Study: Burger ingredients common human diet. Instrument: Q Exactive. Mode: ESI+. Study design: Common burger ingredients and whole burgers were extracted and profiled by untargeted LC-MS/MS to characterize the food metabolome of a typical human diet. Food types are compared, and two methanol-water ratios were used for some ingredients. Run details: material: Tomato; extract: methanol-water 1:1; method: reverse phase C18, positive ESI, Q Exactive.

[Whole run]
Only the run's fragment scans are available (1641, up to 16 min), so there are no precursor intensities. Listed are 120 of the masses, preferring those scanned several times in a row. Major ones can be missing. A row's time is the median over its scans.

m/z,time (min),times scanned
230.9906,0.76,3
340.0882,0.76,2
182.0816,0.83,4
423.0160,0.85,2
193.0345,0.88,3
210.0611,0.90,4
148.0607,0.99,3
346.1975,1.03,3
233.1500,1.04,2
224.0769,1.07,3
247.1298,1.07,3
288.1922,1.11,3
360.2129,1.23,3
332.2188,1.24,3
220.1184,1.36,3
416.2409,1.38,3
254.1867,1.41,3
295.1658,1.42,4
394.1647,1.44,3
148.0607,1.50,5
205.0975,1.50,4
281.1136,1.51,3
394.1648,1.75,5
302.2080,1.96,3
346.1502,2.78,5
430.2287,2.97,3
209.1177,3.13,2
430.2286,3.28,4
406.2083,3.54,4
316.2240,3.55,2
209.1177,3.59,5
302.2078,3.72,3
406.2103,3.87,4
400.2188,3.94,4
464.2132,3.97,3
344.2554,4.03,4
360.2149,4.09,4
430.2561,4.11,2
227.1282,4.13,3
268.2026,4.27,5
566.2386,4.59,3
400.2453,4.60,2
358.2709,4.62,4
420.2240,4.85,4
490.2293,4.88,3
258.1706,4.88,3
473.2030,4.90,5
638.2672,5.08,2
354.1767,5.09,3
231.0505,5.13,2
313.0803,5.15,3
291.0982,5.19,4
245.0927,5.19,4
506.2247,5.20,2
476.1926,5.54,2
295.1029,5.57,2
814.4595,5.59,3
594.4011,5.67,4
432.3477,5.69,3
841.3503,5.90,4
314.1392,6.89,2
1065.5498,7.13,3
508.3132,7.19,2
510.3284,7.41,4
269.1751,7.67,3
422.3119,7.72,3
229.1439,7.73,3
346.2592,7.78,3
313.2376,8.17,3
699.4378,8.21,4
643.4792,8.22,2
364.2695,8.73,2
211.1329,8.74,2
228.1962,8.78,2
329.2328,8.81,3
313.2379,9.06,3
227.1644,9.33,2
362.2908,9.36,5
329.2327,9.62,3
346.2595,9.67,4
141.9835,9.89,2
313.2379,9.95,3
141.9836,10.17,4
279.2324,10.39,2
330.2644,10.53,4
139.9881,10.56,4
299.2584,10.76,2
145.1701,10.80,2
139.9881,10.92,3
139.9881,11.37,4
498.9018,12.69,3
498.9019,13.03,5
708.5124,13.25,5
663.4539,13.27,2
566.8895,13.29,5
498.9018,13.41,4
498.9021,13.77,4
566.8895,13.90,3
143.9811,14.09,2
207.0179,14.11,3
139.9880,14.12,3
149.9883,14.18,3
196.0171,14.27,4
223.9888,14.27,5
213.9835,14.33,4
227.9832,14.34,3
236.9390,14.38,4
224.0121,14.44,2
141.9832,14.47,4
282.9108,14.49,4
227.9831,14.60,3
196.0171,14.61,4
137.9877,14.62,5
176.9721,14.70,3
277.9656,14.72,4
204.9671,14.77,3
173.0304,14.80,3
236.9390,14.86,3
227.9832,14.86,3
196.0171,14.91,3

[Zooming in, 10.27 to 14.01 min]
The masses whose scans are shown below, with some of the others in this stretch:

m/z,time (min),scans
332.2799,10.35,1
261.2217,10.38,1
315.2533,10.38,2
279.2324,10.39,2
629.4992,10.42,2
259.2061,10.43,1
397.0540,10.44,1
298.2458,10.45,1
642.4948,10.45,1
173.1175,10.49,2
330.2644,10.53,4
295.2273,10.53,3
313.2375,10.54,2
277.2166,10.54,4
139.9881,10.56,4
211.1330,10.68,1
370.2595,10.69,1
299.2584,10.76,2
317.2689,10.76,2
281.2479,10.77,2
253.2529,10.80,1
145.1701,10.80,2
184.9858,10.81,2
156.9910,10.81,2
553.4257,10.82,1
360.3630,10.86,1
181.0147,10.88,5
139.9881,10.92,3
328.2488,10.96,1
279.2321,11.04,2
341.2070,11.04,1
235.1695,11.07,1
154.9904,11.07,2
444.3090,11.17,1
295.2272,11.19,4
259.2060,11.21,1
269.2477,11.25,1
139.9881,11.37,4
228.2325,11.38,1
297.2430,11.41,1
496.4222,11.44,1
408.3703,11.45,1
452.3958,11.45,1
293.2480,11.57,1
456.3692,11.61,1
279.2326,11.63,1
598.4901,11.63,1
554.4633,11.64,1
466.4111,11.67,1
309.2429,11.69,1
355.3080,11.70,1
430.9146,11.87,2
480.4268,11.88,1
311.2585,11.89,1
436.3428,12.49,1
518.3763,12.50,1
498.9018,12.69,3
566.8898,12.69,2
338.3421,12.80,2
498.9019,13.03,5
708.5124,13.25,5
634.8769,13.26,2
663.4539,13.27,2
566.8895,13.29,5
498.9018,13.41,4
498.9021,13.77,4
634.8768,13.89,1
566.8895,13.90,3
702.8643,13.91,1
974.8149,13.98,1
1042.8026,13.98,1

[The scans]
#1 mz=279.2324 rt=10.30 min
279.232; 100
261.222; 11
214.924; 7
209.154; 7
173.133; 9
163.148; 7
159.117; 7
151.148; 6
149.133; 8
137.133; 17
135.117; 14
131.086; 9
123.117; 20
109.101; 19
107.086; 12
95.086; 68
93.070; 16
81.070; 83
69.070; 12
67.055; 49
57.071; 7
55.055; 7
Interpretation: Composition C18H31O2+; not identified further. Confidence 1.00. Likely class: Fatty Acyls.
Peaks: 279.232 = C18H31O2+ (precursor); 261.222 = C18H29O+ loss of H2O; 209.154 = C13H21O2+ loss of C5H10; 163.148 = C12H19+; 151.148 = C11H19+; 149.133 = C11H17+; 137.133 = C10H17+; 135.117 = C10H15+; 131.086 = C10H11+; 123.117 = C9H15+; 109.101 = C8H13+; 107.086 = C8H11+; 95.086 = C7H11+; 93.070 = C7H9+; 81.070 = C6H9+; 69.070 = C5H9+; 67.055 = C5H7+; 57.071 = C4H9+; 55.055 = C4H7+

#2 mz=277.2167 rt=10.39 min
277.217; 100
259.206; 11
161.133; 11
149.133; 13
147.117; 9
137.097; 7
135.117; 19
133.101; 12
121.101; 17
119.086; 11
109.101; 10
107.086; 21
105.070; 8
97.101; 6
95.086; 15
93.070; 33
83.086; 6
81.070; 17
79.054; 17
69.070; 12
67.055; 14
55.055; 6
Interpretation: Composition C18H29O2+; not identified further. Confidence 1.00.
Peaks: 277.217 = C18H29O2+ (precursor); 259.206 = C18H27O+ loss of H2O; 161.133 = C12H17+; 149.133 = C11H17+; 147.117 = C11H15+; 137.097 = C9H13O+; 135.117 = C10H15+; 133.101 = C10H13+; 121.101 = C9H13+; 119.086 = C9H11+; 109.101 = C8H13+; 107.086 = C8H11+; 105.070 = C8H9+; 97.101 = C7H13+; 95.086 = C7H11+; 93.070 = C7H9+; 83.086 = C6H11+; 81.070 = C6H9+; 79.054 = C6H7+; 69.070 = C5H9+; 67.055 = C5H7+; 55.055 = C4H7+

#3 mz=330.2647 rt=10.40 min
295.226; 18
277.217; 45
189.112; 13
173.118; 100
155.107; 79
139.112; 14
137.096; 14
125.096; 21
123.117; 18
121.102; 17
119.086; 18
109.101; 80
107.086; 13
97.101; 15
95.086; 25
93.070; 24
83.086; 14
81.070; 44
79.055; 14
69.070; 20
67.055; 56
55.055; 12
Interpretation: Composition C18H36NO4+; not identified further. Confidence 1.00.
Peaks: 277.217 = C18H29O2+ loss of 2 H2O + NH3; 189.112 = C9H17O4+; 173.118 = C9H17O3+; 155.107 = C9H15O2+; 139.112 = C9H15O+; 137.096 = C9H13O+; 125.096 = C8H13O+; 123.117 = C9H15+; 121.102 = C9H13+; 119.086 = C9H11+; 109.101 = C8H13+; 107.086 = C8H11+; 97.101 = C7H13+; 95.086 = C7H11+; 93.070 = C7H9+; 83.086 = C6H11+; 81.070 = C6H9+; 79.055 = C6H7+; 69.070 = C5H9+; 67.055 = C5H7+; 55.055 = C4H7+

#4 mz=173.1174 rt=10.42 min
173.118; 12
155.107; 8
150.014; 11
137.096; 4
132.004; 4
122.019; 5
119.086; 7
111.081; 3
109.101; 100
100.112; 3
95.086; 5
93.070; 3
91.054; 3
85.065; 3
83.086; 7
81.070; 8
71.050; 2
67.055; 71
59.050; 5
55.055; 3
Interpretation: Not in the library, but it fragments like FA 9:2 offset by +18.0106 = +H2O. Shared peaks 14, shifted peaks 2. That gives C9H17O3+. Suggests water added: a hydrated form, or a less dehydrated ion of the same compound. The formula is firmer than the structure.
Peaks: 173.118 = C9H17O3+ (precursor); 155.107 = C9H15O2+ loss of H2O; 137.096 = C9H13O+ loss of 2 H2O; 119.086 = C9H11+ loss of 3 H2O; 111.081 = C7H11O+ loss of C2H6O2; 109.101 = C8H13+ loss of CH2O2 + H2O; 95.086 = C7H11+ loss of C2H6O3; 93.070 = C7H9+; 91.054 = C7H7+; 85.065 = C5H9O+ loss of C4H8O2; 83.086 = C6H11+ loss of C3H6O3; 81.070 = C6H9+ loss of C3H8O3; 71.050 = C4H7O+; 67.055 = C5H7+; 59.050 = C3H7O+; 55.055 = C4H7+

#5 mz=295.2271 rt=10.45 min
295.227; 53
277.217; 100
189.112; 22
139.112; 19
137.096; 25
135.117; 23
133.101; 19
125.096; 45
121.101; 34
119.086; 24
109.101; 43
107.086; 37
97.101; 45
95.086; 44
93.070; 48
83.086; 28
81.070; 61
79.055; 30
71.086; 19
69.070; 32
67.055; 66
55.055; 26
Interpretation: Composition C18H31O3+; not identified further. Confidence 1.00.
Peaks: 295.227 = C18H31O3+ (precursor); 277.217 = C18H29O2+ loss of H2O; 139.112 = C9H15O+; 137.096 = C9H13O+; 135.117 = C10H15+; 133.101 = C10H13+; 125.096 = C8H13O+; 121.101 = C9H13+; 119.086 = C9H11+; 109.101 = C8H13+; 107.086 = C8H11+; 97.101 = C7H13+; 95.086 = C7H11+; 93.070 = C7H9+; 83.086 = C6H11+; 81.070 = C6H9+; 79.055 = C6H7+; 71.086 = C5H11+; 69.070 = C5H9+; 67.055 = C5H7+; 55.055 = C4H7+

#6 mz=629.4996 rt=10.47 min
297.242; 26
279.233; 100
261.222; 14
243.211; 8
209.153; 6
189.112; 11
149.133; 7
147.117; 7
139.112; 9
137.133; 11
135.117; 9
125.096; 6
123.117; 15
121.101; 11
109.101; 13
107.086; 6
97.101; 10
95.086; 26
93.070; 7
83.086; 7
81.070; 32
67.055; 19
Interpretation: Composition C36H69O8+; not identified further. Confidence 0.99.
Peaks: 297.242 = C18H33O3+; 279.233 = C18H31O2+; 261.222 = C18H29O+; 243.211 = C18H27+; 209.153 = C13H21O2+; 189.112 = C9H17O4+; 149.133 = C11H17+; 147.117 = C11H15+; 139.112 = C9H15O+; 137.133 = C10H17+; 135.117 = C10H15+; 125.096 = C8H13O+; 123.117 = C9H15+; 121.101 = C9H13+; 109.101 = C8H13+; 107.086 = C8H11+; 97.101 = C7H13+; 95.086 = C7H11+; 93.070 = C7H9+; 83.086 = C6H11+; 81.070 = C6H9+; 67.055 = C5H7+

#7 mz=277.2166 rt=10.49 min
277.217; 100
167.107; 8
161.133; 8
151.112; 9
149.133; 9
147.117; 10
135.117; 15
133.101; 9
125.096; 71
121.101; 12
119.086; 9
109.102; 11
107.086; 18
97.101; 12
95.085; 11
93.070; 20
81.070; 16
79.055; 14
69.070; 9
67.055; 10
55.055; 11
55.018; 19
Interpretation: Composition C18H29O2+; not identified further. Confidence 1.00. Likely class: Prenol lipids.
Peaks: 277.217 = C18H29O2+ (precursor); 167.107 = C10H15O2+; 161.133 = C12H17+; 151.112 = C10H15O+; 149.133 = C11H17+; 147.117 = C11H15+; 135.117 = C10H15+; 133.101 = C10H13+; 125.096 = C8H13O+; 121.101 = C9H13+; 119.086 = C9H11+; 109.102 = C8H13+; 107.086 = C8H11+; 97.101 = C7H13+; 95.085 = C7H11+; 93.070 = C7H9+; 81.070 = C6H9+; 79.055 = C6H7+; 69.070 = C5H9+; 67.055 = C5H7+; 55.055 = C4H7+; 55.018 = C3H3O+

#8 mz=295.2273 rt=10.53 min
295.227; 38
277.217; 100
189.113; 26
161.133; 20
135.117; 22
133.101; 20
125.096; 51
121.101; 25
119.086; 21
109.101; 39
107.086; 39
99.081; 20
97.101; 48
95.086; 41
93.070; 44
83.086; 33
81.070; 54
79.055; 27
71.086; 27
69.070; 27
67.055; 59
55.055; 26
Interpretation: Composition C18H31O3+; not identified further. Confidence 1.00. Likely class: Fatty Acyls.
Peaks: 295.227 = C18H31O3+ (precursor); 277.217 = C18H29O2+ loss of H2O; 161.133 = C12H17+; 135.117 = C10H15+; 133.101 = C10H13+; 125.096 = C8H13O+; 121.101 = C9H13+; 119.086 = C9H11+; 109.101 = C8H13+; 107.086 = C8H11+; 99.081 = C6H11O+; 97.101 = C7H13+; 95.086 = C7H11+; 93.070 = C7H9+; 83.086 = C6H11+; 81.070 = C6H9+; 79.055 = C6H7+; 71.086 = C5H11+; 69.070 = C5H9+; 67.055 = C5H7+; 55.055 = C4H7+

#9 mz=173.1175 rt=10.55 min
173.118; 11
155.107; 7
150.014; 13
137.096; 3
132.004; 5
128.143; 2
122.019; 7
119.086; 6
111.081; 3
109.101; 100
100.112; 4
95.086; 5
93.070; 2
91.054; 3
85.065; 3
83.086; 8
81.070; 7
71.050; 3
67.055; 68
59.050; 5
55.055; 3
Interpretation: Level 3: related to FA 9:2, with +H2O (+18.0106 Da). 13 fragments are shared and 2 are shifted. Ion formula C9H17O3+. Reads as water added: a hydrated form, or a less dehydrated ion of the same compound. The formula is firmer than the structure.
Peaks: 173.118 = C9H17O3+ (precursor); 155.107 = C9H15O2+ loss of H2O; 137.096 = C9H13O+ loss of 2 H2O; 119.086 = C9H11+ loss of 3 H2O; 111.081 = C7H11O+ loss of C2H6O2; 109.101 = C8H13+ loss of CH2O2 + H2O; 95.086 = C7H11+ loss of C2H6O3; 93.070 = C7H9+; 91.054 = C7H7+; 85.065 = C5H9O+ loss of C4H8O2; 83.086 = C6H11+ loss of C3H6O3; 81.070 = C6H9+ loss of C3H8O3; 71.050 = C4H7O+; 67.055 = C5H7+; 59.050 = C3H7O+; 55.055 = C4H7+

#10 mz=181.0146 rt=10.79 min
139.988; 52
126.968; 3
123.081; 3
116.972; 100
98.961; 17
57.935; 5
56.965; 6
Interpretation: Likely inorganic or metal-containing ion. Confidence 0.80.

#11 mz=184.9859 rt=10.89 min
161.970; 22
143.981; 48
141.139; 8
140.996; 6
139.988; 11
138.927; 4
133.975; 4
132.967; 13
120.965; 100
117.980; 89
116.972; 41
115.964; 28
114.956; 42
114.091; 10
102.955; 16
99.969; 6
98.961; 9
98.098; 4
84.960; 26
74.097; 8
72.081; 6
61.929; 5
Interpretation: Likely inorganic or metal-containing ion. Confidence 0.80.

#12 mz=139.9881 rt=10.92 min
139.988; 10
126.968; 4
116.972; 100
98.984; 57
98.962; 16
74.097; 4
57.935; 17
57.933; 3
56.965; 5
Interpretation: Likely inorganic or metal-containing ion. Confidence 0.80.

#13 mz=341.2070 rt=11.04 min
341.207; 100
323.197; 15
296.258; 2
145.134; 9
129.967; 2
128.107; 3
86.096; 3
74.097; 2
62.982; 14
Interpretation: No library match. No formula scored well. Neutral losses: H2O to 323.197. By mass alone: 145.134 C7H17N2O+, 128.107 C7H14NO+, 86.096 C5H12N+, 74.097 C4H12N+. Often a marker: 86.096 (leucine or isoleucine immonium); isomers are possible.

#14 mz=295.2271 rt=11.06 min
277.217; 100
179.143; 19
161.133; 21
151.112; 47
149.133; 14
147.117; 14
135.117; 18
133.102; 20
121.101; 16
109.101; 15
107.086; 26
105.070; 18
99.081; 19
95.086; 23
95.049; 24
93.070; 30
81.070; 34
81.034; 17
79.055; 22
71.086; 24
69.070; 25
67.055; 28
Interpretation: C18H31O3+; most likely C18H30O3 as [M+H]+. No structure assigned. Confidence 0.99. Likely class: Fatty Acyls.
Peaks: 277.217 = C18H29O2+ loss of H2O; 179.143 = C12H19O+; 161.133 = C12H17+; 151.112 = C10H15O+; 149.133 = C11H17+; 147.117 = C11H15+; 135.117 = C10H15+; 133.102 = C10H13+; 121.101 = C9H13+; 109.101 = C8H13+; 107.086 = C8H11+; 105.070 = C8H9+; 99.081 = C6H11O+; 95.086 = C7H11+; 95.049 = C6H7O+; 93.070 = C7H9+; 81.070 = C6H9+; 81.034 = C5H5O+; 79.055 = C6H7+; 71.086 = C5H11+; 69.070 = C5H9+; 67.055 = C5H7+

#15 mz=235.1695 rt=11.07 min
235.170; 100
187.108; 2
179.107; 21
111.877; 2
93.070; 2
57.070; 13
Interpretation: Tentatively 3,5-Ditert-butyl-4-hydroxybenzaldehyde, CC(C)(C)c1cc(C=O)cc(C(C)(C)C)c1O (C15H22O2, [M+H]+). Confidence 0.65.
Ranked candidates for C15H22O2 [M+H]+: 3,5-Ditert-butyl-4-hydroxybenzaldehyde, CC(C)(C)c1cc(C=O)cc(C(C)(C)C)c1O 0.65; 3,5-Di-tert-butylsalicylaldehyde, CC(C)(C)c1cc(C=O)c(O)c(C(C)(C)C)c1 0.12; other 0.23
Peaks: 235.170 = C15H23O2+ (precursor); 179.107 = C11H15O2+ loss of C4H8; 93.070 = C7H9+; 57.070 = C4H9+

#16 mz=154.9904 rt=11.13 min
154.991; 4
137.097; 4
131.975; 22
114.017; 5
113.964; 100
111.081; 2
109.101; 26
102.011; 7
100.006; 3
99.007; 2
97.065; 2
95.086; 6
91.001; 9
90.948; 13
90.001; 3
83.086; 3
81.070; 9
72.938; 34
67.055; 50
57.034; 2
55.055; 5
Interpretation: Reads as iron adduct ion (FeC4H7N2O+). Confidence 0.86.

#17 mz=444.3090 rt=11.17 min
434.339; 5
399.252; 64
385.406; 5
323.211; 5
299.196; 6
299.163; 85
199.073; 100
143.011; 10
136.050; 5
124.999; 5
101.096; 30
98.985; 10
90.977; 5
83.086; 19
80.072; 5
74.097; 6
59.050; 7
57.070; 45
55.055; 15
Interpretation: C20H47NO7P+; most likely C20H43O7P as [M+NH4]+. No structure assigned. Confidence 0.88. Likely class: Organic phosphoric acids and derivatives.
Peaks: 399.252 = C18H40O7P+ loss of C2H7N; 299.163 = C12H28O6P+; 199.073 = C6H16O5P+; 143.011 = C2H8O5P+; 124.999 = C2H6O4P+; 101.096 = C6H13O+; 98.985 = H4O4P+; 83.086 = C6H11+; 59.050 = C3H7O+; 57.070 = C4H9+; 55.055 = C4H7+

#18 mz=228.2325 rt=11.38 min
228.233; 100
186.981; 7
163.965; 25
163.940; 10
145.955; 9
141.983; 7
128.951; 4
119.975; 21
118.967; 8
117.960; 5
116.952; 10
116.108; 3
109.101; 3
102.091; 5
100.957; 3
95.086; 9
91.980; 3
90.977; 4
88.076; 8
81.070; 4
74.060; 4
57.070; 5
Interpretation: C14H30NO+; most likely C14H29NO as [M+H]+. No structure assigned.

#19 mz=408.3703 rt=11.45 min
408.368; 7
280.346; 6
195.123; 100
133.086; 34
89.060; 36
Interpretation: C22H50NO5+; most likely C22H46O5 as [M+NH4]+. No structure assigned. Confidence 0.84. Likely class: Organooxygen compounds.
Ranked candidates for C22H46O5 [M+NH4]+: 2-[2-[2-(2-tetradecoxyethoxy)ethoxy]ethoxy]ethanol, CCCCCCCCCCCCCCOCCOCCOCCOCCO 0.30; CCCCCCCCCCCCC(C)OCCOCCOCCOCCO (in silico) 0.03; other 0.67
Peaks: 408.368 = C22H50NO5+ (precursor); 195.123 = C8H19O5+

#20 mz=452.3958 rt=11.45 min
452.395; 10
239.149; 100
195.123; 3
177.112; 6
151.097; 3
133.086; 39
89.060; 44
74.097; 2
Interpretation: Likely CCCCCCCCCCCCCCOCCOCCOCCOCCOCCO or a close isomer (C24H50O6, [M+NH4]+). Confidence 0.74. Likely class: Organooxygen compounds.
Peaks: 452.395 = C24H54NO6+ (precursor); 239.149 = C10H23O6+

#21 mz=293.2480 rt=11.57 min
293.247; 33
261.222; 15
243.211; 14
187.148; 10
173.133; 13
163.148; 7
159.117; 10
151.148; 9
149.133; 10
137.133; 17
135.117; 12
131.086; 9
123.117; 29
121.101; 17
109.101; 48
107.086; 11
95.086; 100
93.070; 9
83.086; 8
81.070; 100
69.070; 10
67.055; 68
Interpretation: A weak lead: FA 18:3 methyl ester, C19H32O2, [M+H]+. Confidence 0.59.
Peaks: 293.247 = C19H33O2+ (precursor); 261.222 = C18H29O+ loss of CH4O; 243.211 = C18H27+; 163.148 = C12H19+; 159.117 = C12H15+; 151.148 = C11H19+; 149.133 = C11H17+; 137.133 = C10H17+; 135.117 = C10H15+; 131.086 = C10H11+; 123.117 = C9H15+; 121.101 = C9H13+; 109.101 = C8H13+; 107.086 = C8H11+; 95.086 = C7H11+; 93.070 = C7H9+; 83.086 = C6H11+; 81.070 = C6H9+; 69.070 = C5H9+; 67.055 = C5H7+

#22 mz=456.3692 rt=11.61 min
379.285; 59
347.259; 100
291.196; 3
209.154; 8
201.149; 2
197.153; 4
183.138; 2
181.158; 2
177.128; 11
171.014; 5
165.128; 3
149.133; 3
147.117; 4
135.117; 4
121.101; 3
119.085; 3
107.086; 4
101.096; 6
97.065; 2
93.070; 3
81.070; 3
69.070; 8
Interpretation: Tentative composition C26H50NO5+. This spectrum alone may not be enough to confirm it. Some main peaks are unassigned, so the spectrum may be mixed.

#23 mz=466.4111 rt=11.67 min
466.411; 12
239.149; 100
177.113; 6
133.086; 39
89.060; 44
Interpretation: C25H56NO6+; most likely C25H52O6 as [M+NH4]+. No structure assigned. Confidence 0.89.
Ranked candidates for C25H52O6 [M+NH4]+: CCCCCCCCCCCCCCCOCCOCCOCCOCCOCCO 0.29; CCCCCCCCCCCCCC(C)OCCOCCOCCOCCOCCO (in silico) 0.06; other 0.65
Peaks: 466.411 = C25H56NO6+ (precursor); 239.149 = C10H23O6+

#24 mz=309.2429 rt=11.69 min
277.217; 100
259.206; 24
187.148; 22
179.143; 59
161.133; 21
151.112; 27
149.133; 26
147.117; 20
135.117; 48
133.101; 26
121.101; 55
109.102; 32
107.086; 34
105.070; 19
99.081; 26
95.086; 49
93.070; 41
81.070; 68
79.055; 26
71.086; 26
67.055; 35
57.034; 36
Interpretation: Probably FA 18:3;O methyl ester, C19H32O3, as [M+H]+. Confidence 0.72.
Peaks: 277.217 = C18H29O2+ loss of CH4O; 259.206 = C18H27O+; 179.143 = C12H19O+; 161.133 = C12H17+; 151.112 = C10H15O+; 149.133 = C11H17+; 147.117 = C11H15+; 135.117 = C10H15+; 133.101 = C10H13+; 121.101 = C9H13+; 109.102 = C8H13+; 107.086 = C8H11+; 105.070 = C8H9+; 99.081 = C6H11O+; 95.086 = C7H11+; 93.070 = C7H9+; 81.070 = C6H9+; 79.055 = C6H7+; 71.086 = C5H11+; 67.055 = C5H7+; 57.034 = C3H5O+

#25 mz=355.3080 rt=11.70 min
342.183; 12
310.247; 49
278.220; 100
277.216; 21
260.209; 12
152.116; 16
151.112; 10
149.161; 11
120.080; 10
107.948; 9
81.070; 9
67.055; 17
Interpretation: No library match. No formula scored well. By mass alone: 151.112 C10H15O+, 81.070 C6H9+, 67.055 C5H7+.

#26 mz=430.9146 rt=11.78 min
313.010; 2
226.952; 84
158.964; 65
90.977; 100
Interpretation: Likely salt cluster ion. Confidence 0.84.

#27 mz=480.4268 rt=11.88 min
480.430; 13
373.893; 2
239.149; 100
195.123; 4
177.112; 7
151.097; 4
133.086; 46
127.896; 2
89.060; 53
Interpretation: Tentatively 2-[2-[2-[2-(2-hexadecoxyethoxy)ethoxy]ethoxy]ethoxy]ethanol, CCCCCCCCCCCCCCCCOCCOCCOCCOCCOCCO or a related isomer (C26H54O6, [M+NH4]+). Confidence 0.55. Likely class: Organooxygen compounds.
Peaks: 480.430 = C26H58NO6+ (precursor); 239.149 = C10H23O6+; 151.097 = C6H15O4+

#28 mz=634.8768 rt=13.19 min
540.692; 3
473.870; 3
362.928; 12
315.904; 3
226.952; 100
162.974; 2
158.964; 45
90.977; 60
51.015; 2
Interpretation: Likely salt cluster ion. Confidence 0.80.

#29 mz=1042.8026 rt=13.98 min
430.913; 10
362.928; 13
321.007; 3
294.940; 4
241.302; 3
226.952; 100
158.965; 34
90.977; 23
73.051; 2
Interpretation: Likely salt cluster ion. Confidence 0.90.

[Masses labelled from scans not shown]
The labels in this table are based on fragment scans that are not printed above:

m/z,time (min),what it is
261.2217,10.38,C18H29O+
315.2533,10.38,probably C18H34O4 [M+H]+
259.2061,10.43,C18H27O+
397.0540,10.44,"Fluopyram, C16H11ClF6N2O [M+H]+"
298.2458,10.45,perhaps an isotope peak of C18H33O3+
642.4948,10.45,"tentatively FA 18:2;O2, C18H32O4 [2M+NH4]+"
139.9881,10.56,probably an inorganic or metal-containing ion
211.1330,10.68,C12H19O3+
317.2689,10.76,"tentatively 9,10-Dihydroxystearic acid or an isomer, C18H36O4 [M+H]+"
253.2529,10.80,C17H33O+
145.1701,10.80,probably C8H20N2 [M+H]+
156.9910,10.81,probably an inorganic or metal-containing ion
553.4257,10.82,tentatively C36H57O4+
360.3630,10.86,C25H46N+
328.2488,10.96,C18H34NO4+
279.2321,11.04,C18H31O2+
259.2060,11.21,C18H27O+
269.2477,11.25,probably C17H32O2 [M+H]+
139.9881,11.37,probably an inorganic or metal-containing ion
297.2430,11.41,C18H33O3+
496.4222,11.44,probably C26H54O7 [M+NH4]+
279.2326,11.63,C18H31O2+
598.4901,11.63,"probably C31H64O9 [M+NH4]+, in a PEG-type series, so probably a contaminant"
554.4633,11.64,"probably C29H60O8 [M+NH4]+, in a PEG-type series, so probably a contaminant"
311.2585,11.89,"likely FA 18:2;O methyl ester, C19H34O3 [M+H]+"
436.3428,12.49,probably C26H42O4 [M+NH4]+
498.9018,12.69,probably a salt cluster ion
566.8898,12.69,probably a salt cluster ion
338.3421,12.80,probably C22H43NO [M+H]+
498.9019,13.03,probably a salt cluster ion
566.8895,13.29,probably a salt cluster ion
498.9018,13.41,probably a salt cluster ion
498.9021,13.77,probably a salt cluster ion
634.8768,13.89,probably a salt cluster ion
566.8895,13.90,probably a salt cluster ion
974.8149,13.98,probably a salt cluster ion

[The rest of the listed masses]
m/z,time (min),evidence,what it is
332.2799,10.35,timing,probably [M+NH4]+ of the molecule that gives 315.2533 (C18H34O4)
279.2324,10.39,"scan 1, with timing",probably [M+H-2H2O]+ of the molecule that gives 315.2533 (C18H34O4)
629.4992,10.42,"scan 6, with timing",probably [2M+H]+ of the molecule that gives 315.2533 (C18H34O4)
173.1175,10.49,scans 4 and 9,C9H17O3+
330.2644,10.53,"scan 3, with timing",probably [M+NH4]+ of the molecule that gives 642.4948 (tentatively FA 18:2;O2)
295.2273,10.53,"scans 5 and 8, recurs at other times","C18H31O3+ (perhaps background, or a peak's tail)"
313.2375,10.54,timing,probably [M+H]+ of the molecule that gives 642.4948 (tentatively FA 18:2;O2)
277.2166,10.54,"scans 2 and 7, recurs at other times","C18H29O2+ (perhaps background, or a peak's tail)"
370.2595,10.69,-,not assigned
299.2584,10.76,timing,"probably [M+H-H2O]+ of the molecule that gives 317.2689 (tentatively 9,10-Dihydroxystearic acid or an isomer)"
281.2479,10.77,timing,"probably [M+H-2H2O]+ of the molecule that gives 317.2689 (tentatively 9,10-Dihydroxystearic acid or an isomer)"
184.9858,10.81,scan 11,probably an inorganic or metal-containing ion
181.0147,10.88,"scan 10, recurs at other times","probably an inorganic or metal-containing ion (perhaps background, or a peak's tail)"
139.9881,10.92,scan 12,probably an inorganic or metal-containing ion
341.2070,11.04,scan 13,not assigned
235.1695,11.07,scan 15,"tentatively 3,5-Ditert-butyl-4-hydroxybenzaldehyde, C15H22O2 [M+H]+, usually a lab contaminant"
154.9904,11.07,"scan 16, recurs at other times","probably an iron adduct ion (perhaps background, or a peak's tail)"
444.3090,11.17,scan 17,probably C20H43O7P [M+NH4]+
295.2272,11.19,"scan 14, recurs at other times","probably C18H30O3 [M+H]+ (perhaps background, or a peak's tail)"
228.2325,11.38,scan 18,probably C14H29NO [M+H]+
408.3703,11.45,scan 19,probably C22H46O5 [M+NH4]+
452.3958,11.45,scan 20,"likely CCCCCCCCCCCCCCOCCOCCOCCOCCOCCO or an isomer, C24H50O6 [M+NH4]+, usually a lab contaminant"
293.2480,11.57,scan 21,"tentatively FA 18:3 methyl ester, C19H32O2 [M+H]+"
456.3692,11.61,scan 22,tentatively C26H50NO5+ (the spectrum may be mixed)
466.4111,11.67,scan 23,"probably C25H52O6 [M+NH4]+, in a PEG-type series, so probably a contaminant"
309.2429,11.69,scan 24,"likely FA 18:3;O methyl ester, C19H32O3 [M+H]+"
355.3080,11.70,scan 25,not assigned
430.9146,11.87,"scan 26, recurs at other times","probably a salt cluster ion (perhaps background, or a peak's tail)"
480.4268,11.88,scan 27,"tentatively 2-[2-[2-[2-(2-hexadecoxyethoxy)ethoxy]ethoxy]ethoxy]ethanol or an isomer, C26H54O6 [M+NH4]+, usually a lab contaminant"
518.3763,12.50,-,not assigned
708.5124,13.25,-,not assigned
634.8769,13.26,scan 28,probably a salt cluster ion
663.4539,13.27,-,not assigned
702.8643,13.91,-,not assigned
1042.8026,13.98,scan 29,probably a salt cluster ion

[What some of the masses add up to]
- At 10.38 min, 4 masses probably come from one molecule, C18H34O4: 315.2533 [M+H]+, 332.2799 [M+NH4]+, 279.2324 [M+H-2H2O]+ and 629.4992 [2M+H]+.
- At 10.45 min, 3 masses probably come from one molecule, tentatively FA 18:2;O2 (C18H32O4): 642.4948 [2M+NH4]+, 313.2375 [M+H]+ and 330.2644 [M+NH4]+.
- At 10.76 min, 3 masses probably come from one molecule, tentatively 9,10-Dihydroxystearic acid or an isomer (C18H36O4): 317.2689 [M+H]+, 299.2584 [M+H-H2O]+ and 281.2479 [M+H-2H2O]+.